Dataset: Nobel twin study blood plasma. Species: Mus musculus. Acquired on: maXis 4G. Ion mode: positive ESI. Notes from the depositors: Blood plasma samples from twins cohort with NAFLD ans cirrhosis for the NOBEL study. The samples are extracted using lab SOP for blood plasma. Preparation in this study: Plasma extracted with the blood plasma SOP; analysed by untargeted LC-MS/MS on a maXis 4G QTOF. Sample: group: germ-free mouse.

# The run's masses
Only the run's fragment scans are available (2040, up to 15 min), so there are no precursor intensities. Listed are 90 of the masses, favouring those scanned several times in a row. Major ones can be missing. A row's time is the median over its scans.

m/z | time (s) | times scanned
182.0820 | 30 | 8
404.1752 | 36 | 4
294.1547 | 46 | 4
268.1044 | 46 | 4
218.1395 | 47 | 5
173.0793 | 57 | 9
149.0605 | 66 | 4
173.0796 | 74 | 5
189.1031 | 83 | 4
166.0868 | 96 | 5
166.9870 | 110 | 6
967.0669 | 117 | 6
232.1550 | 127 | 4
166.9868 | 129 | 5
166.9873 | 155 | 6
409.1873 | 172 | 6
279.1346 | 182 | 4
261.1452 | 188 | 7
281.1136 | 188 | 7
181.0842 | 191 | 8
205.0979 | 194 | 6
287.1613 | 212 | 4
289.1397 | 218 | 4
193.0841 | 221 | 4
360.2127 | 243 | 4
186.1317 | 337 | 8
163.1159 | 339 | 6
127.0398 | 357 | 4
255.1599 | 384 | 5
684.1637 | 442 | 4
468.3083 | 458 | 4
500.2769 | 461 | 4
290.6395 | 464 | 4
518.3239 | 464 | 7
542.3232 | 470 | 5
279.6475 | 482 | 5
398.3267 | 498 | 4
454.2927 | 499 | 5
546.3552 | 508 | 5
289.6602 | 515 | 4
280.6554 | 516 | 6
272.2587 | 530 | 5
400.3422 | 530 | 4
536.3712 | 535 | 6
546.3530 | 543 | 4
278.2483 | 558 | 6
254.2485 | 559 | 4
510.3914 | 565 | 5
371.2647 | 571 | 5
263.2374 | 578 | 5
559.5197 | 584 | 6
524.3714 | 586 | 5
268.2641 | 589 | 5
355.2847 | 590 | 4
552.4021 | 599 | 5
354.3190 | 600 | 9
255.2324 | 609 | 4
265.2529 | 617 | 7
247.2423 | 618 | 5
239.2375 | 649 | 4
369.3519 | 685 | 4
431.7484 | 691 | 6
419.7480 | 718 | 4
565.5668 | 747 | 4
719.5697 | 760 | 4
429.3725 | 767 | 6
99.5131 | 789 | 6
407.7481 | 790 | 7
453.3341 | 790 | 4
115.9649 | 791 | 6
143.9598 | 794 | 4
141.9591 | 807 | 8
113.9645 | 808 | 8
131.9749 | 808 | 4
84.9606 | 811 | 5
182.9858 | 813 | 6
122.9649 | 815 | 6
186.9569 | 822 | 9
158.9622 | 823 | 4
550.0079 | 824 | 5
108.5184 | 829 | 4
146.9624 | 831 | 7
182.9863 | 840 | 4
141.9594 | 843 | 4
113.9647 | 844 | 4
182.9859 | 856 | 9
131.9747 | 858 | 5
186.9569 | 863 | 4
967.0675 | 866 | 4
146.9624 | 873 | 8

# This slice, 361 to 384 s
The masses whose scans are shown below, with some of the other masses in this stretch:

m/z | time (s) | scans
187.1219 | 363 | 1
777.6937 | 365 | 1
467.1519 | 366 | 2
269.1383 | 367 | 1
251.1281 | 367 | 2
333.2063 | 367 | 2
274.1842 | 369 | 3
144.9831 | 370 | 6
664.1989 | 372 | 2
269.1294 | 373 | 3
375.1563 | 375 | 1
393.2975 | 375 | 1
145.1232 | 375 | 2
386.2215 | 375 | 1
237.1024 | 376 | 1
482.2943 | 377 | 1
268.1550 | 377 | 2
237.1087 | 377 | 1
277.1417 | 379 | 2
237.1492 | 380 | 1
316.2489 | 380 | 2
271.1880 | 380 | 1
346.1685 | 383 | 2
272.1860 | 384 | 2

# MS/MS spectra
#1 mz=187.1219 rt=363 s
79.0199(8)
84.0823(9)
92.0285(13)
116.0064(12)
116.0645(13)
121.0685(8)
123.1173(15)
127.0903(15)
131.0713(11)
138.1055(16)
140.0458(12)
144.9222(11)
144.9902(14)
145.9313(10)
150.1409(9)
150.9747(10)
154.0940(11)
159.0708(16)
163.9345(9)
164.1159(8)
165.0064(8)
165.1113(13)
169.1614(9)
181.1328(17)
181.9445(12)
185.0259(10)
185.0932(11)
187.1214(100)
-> Low-mass fragments fit 131.0713 C6H11O3+, 123.1173 C9H15+.

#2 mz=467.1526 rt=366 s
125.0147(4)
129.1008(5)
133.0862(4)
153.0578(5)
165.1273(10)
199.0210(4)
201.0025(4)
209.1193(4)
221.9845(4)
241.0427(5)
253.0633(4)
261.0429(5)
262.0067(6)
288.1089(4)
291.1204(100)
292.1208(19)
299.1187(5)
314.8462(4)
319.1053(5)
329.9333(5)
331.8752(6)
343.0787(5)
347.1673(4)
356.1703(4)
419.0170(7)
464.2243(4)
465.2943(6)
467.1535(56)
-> Ion formula probably C20H28NaO11+. A better scan would help confirm this.

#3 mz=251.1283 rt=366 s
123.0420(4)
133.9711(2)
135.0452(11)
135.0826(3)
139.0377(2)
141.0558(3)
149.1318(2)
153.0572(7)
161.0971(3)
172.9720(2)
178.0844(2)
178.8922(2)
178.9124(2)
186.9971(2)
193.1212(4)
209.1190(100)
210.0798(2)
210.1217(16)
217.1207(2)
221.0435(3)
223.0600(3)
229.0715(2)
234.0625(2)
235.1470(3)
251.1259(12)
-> Ion formula probably C14H19O4+. A better scan would help confirm this. (p = 0.81).
Structure candidates, most likely first:
CCCCCc1oc(CCC(=O)O)c(C(=O)O)c1C as [M+H-H2O]+: 0.07
(7-methoxy-2,2-dimethyl-3,4-dihydrochromen-5-yl) acetate, COc1cc(OC(C)=O)c2c(c1)OC(C)(C)CC2 as [M+H]+: 0.05
Trichorin B, COc1ccc(C=C(C)C)c(OC(C)=O)c1OC as [M+H]+: 0.04
none of these: 0.84
Peak assignments:
209.1190 C12H17O3+ (C2H2O lost)
135.0452 C8H7O2+

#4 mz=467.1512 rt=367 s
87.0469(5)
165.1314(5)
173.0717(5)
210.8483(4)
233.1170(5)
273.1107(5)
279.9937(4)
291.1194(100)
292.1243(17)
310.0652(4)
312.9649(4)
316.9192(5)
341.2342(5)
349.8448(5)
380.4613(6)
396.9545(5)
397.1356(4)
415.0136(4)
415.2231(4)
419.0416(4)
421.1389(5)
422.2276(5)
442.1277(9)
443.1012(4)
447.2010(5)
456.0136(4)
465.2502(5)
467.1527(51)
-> Ion formula probably C20H28NaO11+. A better scan would help confirm this.

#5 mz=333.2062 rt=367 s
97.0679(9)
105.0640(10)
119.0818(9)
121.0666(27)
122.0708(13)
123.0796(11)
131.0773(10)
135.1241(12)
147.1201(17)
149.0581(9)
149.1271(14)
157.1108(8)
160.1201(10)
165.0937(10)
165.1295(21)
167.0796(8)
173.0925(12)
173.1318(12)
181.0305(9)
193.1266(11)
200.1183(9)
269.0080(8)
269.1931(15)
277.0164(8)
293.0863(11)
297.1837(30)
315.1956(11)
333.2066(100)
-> Ion formula probably C20H29O4+. Much of the strong signal is not assigned to this ion.

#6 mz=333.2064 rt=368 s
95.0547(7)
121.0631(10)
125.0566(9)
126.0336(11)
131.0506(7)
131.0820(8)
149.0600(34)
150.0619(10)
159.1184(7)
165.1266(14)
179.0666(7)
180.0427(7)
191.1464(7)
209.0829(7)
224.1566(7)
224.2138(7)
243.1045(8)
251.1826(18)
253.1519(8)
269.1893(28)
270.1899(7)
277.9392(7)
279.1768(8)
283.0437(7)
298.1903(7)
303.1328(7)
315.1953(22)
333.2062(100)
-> Ion C20H29O4+, likely [M+H]+ of C20H28O4; structure open.

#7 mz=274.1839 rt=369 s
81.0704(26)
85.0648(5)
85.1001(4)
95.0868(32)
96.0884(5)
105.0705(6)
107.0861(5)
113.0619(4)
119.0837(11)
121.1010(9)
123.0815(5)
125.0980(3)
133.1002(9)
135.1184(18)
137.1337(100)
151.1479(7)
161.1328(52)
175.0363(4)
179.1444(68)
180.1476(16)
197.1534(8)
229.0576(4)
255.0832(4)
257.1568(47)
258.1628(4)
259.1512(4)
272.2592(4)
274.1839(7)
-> Ion formula probably C14H28NO2S+. (p = 0.70).
Peak assignments:
274.1839 C14H28NO2S+ precursor
179.1444 C12H19O+
161.1328 C12H17+
137.1337 C10H17+
135.1184 C10H15+
123.0815 C8H11O+
121.1010 C9H13+
107.0861 C8H11+
105.0705 C8H9+
95.0868 C7H11+
85.0648 C5H9O+
81.0704 C6H9+

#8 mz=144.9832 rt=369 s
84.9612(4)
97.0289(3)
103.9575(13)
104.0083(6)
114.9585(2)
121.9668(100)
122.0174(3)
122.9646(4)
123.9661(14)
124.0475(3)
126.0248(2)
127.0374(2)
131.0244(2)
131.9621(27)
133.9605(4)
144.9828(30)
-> Likely chromium adduct ion: CrC2H7NO3+. A better scan would help confirm this. (p = 0.84)

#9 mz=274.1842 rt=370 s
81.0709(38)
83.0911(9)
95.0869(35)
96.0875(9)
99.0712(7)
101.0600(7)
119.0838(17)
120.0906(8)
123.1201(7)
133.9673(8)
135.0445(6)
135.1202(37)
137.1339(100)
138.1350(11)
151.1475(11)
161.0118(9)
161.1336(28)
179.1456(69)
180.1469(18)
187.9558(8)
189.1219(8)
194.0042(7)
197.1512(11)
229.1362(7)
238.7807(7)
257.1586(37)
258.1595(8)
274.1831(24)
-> Losses from the precursor: NH3 to 257.1586. Low-mass fragments fit 137.1339 C10H17+, 95.0869 C7H11+, 81.0709 C6H9+.

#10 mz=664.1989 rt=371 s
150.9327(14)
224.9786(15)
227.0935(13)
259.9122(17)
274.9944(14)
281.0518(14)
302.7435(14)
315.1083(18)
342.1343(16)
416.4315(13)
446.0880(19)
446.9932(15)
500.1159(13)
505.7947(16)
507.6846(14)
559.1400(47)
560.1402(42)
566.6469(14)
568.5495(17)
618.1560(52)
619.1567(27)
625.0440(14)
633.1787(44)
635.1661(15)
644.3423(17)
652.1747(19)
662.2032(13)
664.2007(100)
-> Unknown.

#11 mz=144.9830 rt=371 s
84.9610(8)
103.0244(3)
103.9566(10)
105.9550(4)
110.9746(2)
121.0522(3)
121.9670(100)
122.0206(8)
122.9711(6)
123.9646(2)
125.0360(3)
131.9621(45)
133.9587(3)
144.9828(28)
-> Likely chromium adduct ion: CrC2H7NO3+. (p = 0.86)

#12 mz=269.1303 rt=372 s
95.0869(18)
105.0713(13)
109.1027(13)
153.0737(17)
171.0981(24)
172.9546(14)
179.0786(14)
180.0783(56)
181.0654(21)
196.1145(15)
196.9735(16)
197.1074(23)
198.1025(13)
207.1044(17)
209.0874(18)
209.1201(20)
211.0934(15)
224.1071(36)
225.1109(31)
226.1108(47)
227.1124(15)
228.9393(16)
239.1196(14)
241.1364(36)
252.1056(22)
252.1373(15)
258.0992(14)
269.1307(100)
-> Losses from the precursor: NH3 to 252.1056, CO to 241.1364. Low-mass fragments fit 105.0713 C8H9+.

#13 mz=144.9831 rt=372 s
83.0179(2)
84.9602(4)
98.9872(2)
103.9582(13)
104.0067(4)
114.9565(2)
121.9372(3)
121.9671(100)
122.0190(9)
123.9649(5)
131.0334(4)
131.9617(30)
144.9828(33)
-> Likely chromium adduct ion: CrC2H7NO3+. (p = 0.86)

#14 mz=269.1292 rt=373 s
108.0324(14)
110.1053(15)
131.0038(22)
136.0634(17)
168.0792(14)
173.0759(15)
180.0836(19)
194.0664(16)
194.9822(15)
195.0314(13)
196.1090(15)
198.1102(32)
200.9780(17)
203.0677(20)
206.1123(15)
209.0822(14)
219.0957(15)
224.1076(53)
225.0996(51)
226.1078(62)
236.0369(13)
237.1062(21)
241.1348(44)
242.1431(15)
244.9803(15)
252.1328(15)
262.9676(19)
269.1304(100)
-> Ion formula probably C16H17N2O2+. A better scan would help confirm this. Much of the strong signal is not assigned to this ion.

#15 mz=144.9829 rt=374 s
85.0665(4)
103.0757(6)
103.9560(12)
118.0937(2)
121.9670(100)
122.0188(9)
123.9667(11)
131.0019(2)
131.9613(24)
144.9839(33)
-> Likely iron adduct ion: FeC3H7NO2+. A better scan would help confirm this. (p = 0.91)

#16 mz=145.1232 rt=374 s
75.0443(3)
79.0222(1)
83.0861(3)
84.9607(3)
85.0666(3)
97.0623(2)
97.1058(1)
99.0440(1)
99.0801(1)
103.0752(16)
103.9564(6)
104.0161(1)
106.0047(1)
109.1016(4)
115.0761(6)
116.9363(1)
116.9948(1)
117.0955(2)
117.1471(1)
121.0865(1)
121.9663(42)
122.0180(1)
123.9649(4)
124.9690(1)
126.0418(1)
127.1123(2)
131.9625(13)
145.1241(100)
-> Ion C8H17O2+, likely [M+H]+ of C8H16O2; structure open.

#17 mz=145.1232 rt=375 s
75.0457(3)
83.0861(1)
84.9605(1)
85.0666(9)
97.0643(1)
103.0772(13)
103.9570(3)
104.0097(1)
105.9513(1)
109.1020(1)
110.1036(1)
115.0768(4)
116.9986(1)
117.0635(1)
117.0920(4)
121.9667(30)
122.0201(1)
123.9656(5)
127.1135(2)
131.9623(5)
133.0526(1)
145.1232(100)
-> Ion C8H17O2+, likely [M+H]+ of C8H16O2; structure open.

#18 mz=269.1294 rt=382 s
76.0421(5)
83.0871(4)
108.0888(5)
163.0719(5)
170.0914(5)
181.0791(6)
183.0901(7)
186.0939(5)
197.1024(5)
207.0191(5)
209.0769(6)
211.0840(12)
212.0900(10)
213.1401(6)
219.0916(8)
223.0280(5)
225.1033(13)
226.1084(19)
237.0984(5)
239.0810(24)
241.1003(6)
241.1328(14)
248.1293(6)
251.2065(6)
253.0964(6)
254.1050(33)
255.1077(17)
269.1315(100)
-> Ion formula probably C16H17N2O2+. A better scan would help confirm this.

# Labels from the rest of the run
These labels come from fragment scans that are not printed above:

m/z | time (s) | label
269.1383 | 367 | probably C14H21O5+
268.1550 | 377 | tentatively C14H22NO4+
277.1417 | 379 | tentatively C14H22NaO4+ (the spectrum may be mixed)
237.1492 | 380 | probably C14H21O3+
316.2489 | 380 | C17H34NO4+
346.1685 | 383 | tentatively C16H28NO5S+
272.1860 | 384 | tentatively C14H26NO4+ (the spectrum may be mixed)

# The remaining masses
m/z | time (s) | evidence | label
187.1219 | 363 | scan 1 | unknown
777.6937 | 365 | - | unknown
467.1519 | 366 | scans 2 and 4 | tentatively C20H28NaO11+
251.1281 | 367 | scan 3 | tentatively C14H19O4+
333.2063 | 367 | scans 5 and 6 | probably C20H28O4 [M+H]+
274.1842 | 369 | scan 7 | tentatively C14H28NO2S+
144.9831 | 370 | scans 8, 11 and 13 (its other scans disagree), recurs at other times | probably a chromium adduct ion (perhaps background, or a peak's tail)
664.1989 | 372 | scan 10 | unknown
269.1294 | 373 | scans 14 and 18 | tentatively C16H17N2O2+ (the spectrum may be mixed)
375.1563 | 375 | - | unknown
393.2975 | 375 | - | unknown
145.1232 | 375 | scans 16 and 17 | probably C8H16O2 [M+H]+
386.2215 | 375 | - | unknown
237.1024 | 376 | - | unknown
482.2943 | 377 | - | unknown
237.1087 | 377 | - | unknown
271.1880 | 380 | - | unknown